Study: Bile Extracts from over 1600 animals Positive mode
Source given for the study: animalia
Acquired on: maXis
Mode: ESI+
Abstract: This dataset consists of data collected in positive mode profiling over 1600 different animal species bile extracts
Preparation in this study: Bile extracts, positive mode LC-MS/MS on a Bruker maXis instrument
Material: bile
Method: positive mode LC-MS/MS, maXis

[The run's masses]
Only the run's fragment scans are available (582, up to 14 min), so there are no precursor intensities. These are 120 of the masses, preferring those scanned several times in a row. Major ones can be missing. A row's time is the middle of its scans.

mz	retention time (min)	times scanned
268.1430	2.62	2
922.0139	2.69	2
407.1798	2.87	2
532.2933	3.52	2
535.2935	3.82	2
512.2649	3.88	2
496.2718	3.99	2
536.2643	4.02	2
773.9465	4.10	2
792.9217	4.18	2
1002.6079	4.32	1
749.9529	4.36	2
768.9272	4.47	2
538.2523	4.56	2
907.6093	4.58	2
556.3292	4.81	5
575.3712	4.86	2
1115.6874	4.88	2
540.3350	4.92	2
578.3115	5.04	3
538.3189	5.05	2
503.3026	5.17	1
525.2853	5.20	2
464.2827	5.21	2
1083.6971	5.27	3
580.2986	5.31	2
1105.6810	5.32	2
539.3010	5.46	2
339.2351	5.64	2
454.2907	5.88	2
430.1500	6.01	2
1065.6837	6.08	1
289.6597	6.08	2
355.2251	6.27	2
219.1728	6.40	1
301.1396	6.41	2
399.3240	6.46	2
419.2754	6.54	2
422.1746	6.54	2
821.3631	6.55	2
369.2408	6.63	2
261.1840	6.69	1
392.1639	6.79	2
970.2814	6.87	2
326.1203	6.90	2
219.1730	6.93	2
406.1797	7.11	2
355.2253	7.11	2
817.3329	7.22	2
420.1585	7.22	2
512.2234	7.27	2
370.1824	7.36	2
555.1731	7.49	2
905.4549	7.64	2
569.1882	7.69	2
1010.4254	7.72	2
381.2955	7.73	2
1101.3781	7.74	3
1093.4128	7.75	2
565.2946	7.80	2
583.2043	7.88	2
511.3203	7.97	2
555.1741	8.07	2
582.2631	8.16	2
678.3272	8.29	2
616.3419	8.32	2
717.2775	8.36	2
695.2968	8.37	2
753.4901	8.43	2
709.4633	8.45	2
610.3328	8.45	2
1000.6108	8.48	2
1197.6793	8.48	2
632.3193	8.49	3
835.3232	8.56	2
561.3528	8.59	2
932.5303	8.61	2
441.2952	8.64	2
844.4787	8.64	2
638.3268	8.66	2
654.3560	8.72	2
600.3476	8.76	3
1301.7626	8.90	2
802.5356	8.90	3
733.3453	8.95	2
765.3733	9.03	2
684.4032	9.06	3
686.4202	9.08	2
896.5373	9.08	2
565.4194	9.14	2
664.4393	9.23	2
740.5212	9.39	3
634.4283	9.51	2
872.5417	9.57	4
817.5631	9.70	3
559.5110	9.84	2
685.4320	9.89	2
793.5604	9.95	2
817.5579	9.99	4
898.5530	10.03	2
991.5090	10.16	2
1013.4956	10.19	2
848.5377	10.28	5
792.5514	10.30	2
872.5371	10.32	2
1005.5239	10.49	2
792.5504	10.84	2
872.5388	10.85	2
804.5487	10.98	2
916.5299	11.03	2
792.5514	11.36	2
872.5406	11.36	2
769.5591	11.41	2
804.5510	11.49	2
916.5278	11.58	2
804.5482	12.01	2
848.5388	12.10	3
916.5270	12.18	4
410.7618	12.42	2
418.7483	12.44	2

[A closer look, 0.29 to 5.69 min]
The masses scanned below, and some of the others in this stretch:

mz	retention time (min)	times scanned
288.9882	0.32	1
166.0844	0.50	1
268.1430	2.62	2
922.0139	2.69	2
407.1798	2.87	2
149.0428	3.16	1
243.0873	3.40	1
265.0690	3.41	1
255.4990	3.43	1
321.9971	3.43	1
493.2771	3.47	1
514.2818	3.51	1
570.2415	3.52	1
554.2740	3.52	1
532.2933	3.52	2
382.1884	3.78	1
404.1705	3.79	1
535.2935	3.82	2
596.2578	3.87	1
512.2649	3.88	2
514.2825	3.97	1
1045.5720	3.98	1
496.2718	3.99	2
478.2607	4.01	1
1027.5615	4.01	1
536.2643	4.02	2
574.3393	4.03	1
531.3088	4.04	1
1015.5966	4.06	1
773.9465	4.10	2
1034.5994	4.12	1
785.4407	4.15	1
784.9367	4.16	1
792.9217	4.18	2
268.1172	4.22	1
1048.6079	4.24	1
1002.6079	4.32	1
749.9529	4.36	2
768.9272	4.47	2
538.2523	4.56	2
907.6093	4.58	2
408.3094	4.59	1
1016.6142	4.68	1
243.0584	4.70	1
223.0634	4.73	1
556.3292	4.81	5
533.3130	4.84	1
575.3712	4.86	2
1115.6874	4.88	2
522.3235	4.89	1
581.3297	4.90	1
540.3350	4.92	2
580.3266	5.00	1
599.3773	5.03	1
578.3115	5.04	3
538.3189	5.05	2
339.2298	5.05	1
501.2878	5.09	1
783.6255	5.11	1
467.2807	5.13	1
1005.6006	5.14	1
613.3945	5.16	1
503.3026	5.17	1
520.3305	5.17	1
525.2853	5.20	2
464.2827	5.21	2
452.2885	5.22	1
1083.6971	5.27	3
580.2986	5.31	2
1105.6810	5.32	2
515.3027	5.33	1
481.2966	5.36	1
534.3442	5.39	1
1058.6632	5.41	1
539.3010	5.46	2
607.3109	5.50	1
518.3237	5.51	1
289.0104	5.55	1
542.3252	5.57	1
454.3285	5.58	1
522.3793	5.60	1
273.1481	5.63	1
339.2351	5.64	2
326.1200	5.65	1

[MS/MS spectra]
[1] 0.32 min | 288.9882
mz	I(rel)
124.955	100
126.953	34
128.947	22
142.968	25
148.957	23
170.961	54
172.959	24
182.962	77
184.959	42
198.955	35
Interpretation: Reads as inorganic or metal-containing ion. Estimated probability 0.65.

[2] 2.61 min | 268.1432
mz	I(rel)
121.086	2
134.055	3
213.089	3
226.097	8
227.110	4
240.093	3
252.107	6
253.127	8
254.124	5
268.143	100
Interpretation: The ion is C16H18N3O+. A better scan would help confirm this.

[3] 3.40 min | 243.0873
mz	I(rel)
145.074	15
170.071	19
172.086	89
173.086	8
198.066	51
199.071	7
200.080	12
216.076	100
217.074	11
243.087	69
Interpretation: lumichrome, C12H10N4O2, [M+H]+, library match (level 2). SMILES Cc1cc2nc3[nH]c(=O)[nH]c(=O)c3nc2cc1C. (Pteridines and derivatives).
Annotated peaks: 145.074 C9H9N2+ (C3H2N2O2 lost); 170.071 C10H8N3+ (C2H3NO2 lost); 172.086 C10H10N3+ (C2HNO2 lost); 200.080 C11H10N3O+ (HNCO lost); 216.076 C11H10N3O2+ (HCN lost); 243.087 C12H11N4O2+ precursor

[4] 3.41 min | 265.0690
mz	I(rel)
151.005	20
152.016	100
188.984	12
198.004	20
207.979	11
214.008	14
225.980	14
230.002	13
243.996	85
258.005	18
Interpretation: Elutes with scan 3, and the two masses fit one molecule, C12H10N4O2, as [M+H]+ there and [M+Na]+ here. So this ion is probably C12H10N4NaO2+.

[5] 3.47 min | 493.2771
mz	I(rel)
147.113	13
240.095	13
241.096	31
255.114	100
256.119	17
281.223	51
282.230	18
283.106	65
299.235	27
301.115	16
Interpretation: Unassigned.

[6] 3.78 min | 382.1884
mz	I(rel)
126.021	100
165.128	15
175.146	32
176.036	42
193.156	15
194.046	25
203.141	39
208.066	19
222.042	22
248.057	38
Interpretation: Unknown.

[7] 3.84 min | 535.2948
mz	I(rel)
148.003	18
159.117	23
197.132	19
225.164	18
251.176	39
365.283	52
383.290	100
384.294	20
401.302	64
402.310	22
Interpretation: Fragments with one fitting formula: 159.117 C12H15+.

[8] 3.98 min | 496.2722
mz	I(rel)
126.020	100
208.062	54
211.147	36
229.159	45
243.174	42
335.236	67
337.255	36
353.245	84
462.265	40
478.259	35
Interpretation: Likely formula C26H41NO6S ([M+H]+, ion C26H42NO6S+). Estimated probability 0.76. Class: Steroids and steroid derivatives.
Annotated peaks: 208.062 C7H14NO4S+; 211.147 C16H19+; 243.174 C17H23O+; 335.236 C24H31O+; 353.245 C24H33O2+; 478.259 C26H40NO5S+ (H2O lost)
Structure candidates for C26H41NO6S [M+H]+, most likely first: CC(CCC(=O)NCCS(=O)(=O)O)C1CCC2C3CCC4CC(=O)CCC4(C)C3=CC(O)C12C (in silico) (0.12); CC(CCC(=O)NCCS(=O)(=O)O)C1CCC2C3CC(O)C4=CC(=O)CCC4(C)C3CCC12C (in silico) (0.04); none of these (0.84)

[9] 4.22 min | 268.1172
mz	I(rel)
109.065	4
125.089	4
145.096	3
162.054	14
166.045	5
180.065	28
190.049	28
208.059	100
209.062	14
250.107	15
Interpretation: Likely formula C13H17NO5 ([M+H]+, ion C13H18NO5+). Estimated probability 0.87.
Annotated peaks: 162.054 C9H8NO2+; 180.065 C9H10NO3+ (C4H8O2 lost); 190.049 C10H8NO3+; 208.059 C10H10NO4+ (C3H8O lost); 250.107 C13H16NO4+ (H2O lost)

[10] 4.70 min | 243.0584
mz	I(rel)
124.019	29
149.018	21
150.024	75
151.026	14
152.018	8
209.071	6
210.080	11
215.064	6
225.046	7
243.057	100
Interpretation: Likely formula C13H10N2OS ([M+H]+, ion C13H11N2OS+).

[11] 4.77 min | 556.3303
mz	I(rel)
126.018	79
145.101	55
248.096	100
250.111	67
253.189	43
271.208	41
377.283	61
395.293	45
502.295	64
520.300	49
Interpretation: Fragments with one fitting formula: 126.018 C5H4NO3+.

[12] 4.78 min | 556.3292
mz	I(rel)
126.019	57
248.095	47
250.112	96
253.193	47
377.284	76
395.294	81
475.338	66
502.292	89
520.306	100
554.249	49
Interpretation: Losses from the precursor: 2 H2O to 520.306.

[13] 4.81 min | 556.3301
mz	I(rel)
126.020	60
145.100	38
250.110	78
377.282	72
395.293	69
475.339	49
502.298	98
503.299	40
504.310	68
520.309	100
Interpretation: The ion is C29H50NO7S+. Estimated probability 1.00. Class: Steroids and steroid derivatives.
Annotated peaks: 145.100 C11H13+; 250.110 C10H20NO4S+; 377.282 C27H37O+; 395.293 C27H39O2+; 475.339 C29H47O5+ (H3NO2S lost); 502.298 C29H44NO4S+ (3 H2O lost)

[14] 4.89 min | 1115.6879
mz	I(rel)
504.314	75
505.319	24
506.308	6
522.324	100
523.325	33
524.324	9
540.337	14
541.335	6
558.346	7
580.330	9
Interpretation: The ion is C58H103N2O14S2+. Some main peaks are unassigned, so the spectrum may be mixed.

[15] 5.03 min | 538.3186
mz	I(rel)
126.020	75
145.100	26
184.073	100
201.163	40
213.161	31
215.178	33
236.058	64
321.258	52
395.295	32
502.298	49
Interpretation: Fragments with one fitting formula: 145.100 C11H13+.

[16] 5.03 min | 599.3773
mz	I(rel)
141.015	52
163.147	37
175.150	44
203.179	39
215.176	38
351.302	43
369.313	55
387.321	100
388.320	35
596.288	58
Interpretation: The ion is C32H55O10+. A better scan would help confirm this. Some main peaks are unassigned, so the spectrum may be mixed.

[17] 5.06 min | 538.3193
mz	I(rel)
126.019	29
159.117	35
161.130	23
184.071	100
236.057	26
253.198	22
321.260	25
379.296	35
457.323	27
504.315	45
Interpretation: No annotation.

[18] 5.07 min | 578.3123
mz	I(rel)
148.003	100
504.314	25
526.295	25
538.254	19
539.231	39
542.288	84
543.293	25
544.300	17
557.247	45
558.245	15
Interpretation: Likely formula C29H49NO7S ([M+Na]+, ion C29H49NNaO7S+).

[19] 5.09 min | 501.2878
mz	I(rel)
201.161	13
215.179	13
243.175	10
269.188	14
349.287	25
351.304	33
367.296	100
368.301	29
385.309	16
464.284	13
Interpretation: The ion is C26H45O7S+. Some main peaks are unassigned, so the spectrum may be mixed.

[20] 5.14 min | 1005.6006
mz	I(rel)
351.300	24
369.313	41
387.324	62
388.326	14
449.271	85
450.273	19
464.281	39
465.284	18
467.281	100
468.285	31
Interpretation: Likely formula C26H46O7S ([2M+H]+, ion C52H93O14S2+). Another ion of the same compound would help confirm this. Estimated probability 0.75.
Annotated peaks: 369.313 C26H41O+; 387.324 C26H43O2+

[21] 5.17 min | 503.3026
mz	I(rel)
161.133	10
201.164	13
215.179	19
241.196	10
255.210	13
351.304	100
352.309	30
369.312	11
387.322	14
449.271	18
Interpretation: Appears at about the same time as scan 20, and the two masses fit one molecule, C26H46O7S, as [2M+H]+ there and [M+H]+ here. So this ion is probably C26H47O7S+.

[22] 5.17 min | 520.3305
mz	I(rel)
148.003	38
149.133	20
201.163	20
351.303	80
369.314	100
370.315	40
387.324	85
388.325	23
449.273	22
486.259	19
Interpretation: Elutes with scan 20, and together they fit one molecule, C26H46O7S, as [2M+H]+ there and [M+NH4]+ here. From this scan alone: No annotation.

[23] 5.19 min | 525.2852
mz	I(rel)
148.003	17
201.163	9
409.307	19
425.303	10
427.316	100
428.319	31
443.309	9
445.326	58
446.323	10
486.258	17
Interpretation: Likely formula C26H46O7S ([M+Na]+, ion C26H46NaO7S+). Estimated probability 0.77. Class: Steroids and steroid derivatives.
Annotated peaks: 201.163 C15H21+; 409.307 C23H46NaO2S+; 425.303 C23H46NaO3S+ (C3O4 lost); 427.316 C26H44NaO3+ (H2O4S lost); 443.309 C26H44NaO4+ (H2O3S lost); 445.326 C26H46NaO4+ (SO3 lost)

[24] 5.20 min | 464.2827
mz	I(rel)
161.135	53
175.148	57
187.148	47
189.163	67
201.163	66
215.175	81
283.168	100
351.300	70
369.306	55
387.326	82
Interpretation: The ion is C26H42NO4S+.

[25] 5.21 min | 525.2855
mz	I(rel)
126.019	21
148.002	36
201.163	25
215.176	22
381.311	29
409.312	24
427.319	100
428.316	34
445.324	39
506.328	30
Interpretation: Ion formula probably C26H46NaO7S+.

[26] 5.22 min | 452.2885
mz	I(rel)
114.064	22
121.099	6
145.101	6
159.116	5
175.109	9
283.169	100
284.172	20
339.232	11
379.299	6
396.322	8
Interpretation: Fragments with one fitting formula: 159.116 C12H15+, 145.101 C11H13+.

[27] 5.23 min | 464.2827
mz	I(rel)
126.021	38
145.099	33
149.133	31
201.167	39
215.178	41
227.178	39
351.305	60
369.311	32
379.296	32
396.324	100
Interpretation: The ion is C26H42NO4S+.

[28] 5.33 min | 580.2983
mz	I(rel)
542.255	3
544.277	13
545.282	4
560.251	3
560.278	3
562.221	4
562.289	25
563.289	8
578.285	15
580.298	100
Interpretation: Losses from the precursor: 2 H2O to 544.277.

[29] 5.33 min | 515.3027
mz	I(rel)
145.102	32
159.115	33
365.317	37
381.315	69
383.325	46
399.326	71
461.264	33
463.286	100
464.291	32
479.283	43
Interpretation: The ion is C27H47O7S+. A better scan would help confirm this.

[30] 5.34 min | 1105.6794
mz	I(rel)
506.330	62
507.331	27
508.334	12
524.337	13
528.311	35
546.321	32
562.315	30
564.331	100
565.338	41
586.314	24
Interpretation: Ion formula probably C58H102N2NaO12S2+. Some main peaks are unassigned, so the spectrum may be mixed.

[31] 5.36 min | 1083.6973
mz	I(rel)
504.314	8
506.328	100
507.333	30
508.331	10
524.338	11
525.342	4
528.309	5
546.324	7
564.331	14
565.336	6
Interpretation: The ion is C58H103N2O12S2+. Estimated probability 0.94. Class: Steroids and steroid derivatives.

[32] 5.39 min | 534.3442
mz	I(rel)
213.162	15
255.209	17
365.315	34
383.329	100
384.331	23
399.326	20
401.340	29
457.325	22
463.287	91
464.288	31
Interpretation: Ion formula probably C27H52NO7S+.

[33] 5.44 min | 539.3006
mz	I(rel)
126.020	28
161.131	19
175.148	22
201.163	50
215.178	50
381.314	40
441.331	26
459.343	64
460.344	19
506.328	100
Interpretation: Ion formula probably C27H48NaO7S+. A better scan would help confirm this. Estimated probability 0.87.
Annotated peaks: 161.131 C12H17+; 201.163 C15H21+; 215.178 C16H23+; 441.331 C27H46NaO3+ (H2O4S lost); 459.343 C27H48NaO4+ (SO3 lost)

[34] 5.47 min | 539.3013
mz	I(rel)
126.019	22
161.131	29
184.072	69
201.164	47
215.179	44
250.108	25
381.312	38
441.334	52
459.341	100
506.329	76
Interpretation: Fragments with one fitting formula: 161.131 C12H17+, 126.019 C5H4NO3+.

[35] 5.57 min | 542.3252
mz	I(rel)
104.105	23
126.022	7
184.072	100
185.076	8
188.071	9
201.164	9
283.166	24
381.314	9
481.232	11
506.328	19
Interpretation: A weak lead: LPC 20:5, C28H48NO7P, [M+H]+. Estimated probability 0.59.
Annotated peaks: 184.072 C5H15NO4P+; 201.164 C15H21+; 283.166 C12H28O5P+; 381.314 C27H41O+

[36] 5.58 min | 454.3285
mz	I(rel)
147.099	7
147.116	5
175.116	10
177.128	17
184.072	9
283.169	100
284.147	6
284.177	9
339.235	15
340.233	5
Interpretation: Ion formula probably C22H49NO6P+. A better scan would help confirm this.

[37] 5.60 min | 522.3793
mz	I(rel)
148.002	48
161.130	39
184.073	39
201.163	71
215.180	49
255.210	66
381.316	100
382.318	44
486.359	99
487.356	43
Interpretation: Unknown.

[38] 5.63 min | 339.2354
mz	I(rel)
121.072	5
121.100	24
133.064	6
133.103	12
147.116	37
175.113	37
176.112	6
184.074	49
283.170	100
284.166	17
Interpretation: Fragments with one fitting formula: 147.116 C11H15+, 121.100 C9H13+.

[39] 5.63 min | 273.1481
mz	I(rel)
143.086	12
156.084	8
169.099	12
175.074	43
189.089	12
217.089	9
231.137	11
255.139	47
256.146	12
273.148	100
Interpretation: Ion formula probably C17H21O3+.

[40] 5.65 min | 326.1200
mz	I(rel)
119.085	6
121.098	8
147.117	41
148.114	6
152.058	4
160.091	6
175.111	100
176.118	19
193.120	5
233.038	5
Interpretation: Formula candidates: C19H20NO2S+ 0.68. The first would be C19H19NO2S as [M+H]+. Under C19H20NO2S+: fragments: 175.111 C12H15O+, 147.117 C11H15+, 119.085 C9H11+.

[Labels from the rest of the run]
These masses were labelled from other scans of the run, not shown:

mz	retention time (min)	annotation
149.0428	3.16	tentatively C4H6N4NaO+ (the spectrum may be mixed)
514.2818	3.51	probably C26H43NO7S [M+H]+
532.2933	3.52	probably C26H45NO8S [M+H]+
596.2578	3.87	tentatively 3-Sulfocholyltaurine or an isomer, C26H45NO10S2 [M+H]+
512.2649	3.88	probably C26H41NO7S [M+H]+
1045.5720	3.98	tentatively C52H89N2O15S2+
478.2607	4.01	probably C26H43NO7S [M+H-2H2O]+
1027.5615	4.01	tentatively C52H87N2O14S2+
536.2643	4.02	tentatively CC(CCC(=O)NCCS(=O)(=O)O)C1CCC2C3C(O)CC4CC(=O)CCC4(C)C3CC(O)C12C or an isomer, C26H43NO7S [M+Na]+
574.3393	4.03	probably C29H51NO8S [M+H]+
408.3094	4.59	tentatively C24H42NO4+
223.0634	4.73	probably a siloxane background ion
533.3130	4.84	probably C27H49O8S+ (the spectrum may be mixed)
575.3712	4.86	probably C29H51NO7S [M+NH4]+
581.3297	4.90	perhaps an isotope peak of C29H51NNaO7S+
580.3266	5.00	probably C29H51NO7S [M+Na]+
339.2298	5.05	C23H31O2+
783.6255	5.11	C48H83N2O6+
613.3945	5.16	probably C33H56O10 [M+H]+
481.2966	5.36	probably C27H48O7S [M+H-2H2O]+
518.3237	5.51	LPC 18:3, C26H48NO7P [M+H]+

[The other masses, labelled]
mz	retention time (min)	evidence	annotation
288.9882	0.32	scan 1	probably an inorganic or metal-containing ion
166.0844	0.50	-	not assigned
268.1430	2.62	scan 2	probably C16H18N3O+
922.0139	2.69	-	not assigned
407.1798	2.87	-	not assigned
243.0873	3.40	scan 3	putatively lumichrome, C12H10N4O2 [M+H]+
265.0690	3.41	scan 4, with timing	probably [M+Na]+ of the molecule that gives 243.0873 (putatively lumichrome)
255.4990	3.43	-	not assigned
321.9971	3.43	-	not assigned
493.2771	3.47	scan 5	not assigned
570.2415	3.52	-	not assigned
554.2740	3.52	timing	probably [M+Na]+ of the molecule that gives 532.2933 (C26H45NO8S)
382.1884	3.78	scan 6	not assigned
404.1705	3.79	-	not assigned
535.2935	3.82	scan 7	not assigned
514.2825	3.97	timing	probably [M+H]+ of the molecule that gives 536.2643 (C26H43NO7S)
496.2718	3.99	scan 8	probably C26H41NO6S [M+H]+
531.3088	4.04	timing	probably [M+NH4]+ of the molecule that gives 536.2643 (C26H43NO7S)
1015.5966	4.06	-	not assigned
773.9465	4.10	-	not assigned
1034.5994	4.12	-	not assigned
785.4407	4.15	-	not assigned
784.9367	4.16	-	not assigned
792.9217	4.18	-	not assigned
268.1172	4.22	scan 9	probably C13H17NO5 [M+H]+
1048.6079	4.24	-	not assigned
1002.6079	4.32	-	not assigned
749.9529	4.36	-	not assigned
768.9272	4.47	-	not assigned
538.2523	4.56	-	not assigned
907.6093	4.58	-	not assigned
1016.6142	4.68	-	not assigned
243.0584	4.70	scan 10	probably C13H10N2OS [M+H]+
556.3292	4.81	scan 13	C29H50NO7S+
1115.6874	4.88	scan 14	probably C58H103N2O14S2+ (the spectrum may be mixed)
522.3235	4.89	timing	probably [M+H-2H2O]+ of the molecule that gives 575.3712 (C29H51NO7S)
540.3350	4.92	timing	probably [M+H-H2O]+ of the molecule that gives 575.3712 (C29H51NO7S)
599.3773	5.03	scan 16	probably C32H55O10+ (the spectrum may be mixed)
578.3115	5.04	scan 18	probably C29H49NO7S [M+Na]+
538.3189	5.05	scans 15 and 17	not assigned
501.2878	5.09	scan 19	probably C26H45O7S+ (the spectrum may be mixed)
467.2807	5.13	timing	probably [M+H-2H2O]+ of the molecule that gives 503.3026 (C26H46O7S)
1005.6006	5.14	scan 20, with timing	probably [2M+H]+ of the molecule that gives 503.3026 (C26H46O7S)
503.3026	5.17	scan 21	probably C26H46O7S [M+H]+ (the spectrum may be mixed)
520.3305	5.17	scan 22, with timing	probably [M+NH4]+ of the molecule that gives 503.3026 (C26H46O7S)
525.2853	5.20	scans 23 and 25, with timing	probably [M+Na]+ of the molecule that gives 503.3026 (C26H46O7S)
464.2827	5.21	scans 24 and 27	probably C26H42NO4S+
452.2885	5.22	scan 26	not assigned
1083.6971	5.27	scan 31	C58H103N2O12S2+
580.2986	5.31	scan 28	not assigned
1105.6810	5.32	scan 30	tentatively C58H102N2NaO12S2+ (the spectrum may be mixed)
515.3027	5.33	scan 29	probably C27H47O7S+
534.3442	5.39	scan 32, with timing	probably [M+NH4]+ of the molecule that gives 481.2966 (C27H48O7S)
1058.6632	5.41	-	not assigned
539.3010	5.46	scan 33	tentatively C27H48NaO7S+
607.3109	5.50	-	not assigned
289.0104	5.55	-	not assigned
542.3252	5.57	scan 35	tentatively LPC 20:5, C28H48NO7P [M+H]+
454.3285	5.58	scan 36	tentatively C22H49NO6P+
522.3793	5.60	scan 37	not assigned
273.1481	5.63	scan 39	tentatively C17H21O3+
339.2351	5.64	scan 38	not assigned
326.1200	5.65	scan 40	not assigned

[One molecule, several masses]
- At 3.40 min, 2 masses probably come from one molecule, putatively lumichrome (C12H10N4O2): 243.0873 [M+H]+ and 265.0690 [M+Na]+.
- At 3.52 min, 2 masses probably come from one molecule, C26H45NO8S: 532.2933 [M+H]+ and 554.2740 [M+Na]+.
- At 4.02 min, 3 masses probably come from one molecule, tentatively CC(CCC(=O)NCCS(=O)(=O)O)C1CCC2C3C(O)CC4CC(=O)CCC4(C)C3CC(O)C12C or an isomer (C26H43NO7S): 536.2643 [M+Na]+, 514.2825 [M+H]+ and 531.3088 [M+NH4]+.
- At 4.86 min, 3 masses probably come from one molecule, C29H51NO7S: 575.3712 [M+NH4]+, 540.3350 [M+H-H2O]+ and 522.3235 [M+H-2H2O]+.
- At 5.17 min, 5 masses probably come from one molecule, C26H46O7S: 503.3026 [M+H]+, 525.2853 [M+Na]+, 520.3305 [M+NH4]+, 467.2807 [M+H-2H2O]+ and 1005.6006 [2M+H]+.
- At 5.36 min, 2 masses probably come from one molecule, C27H48O7S: 481.2966 [M+H-2H2O]+ and 534.3442 [M+NH4]+.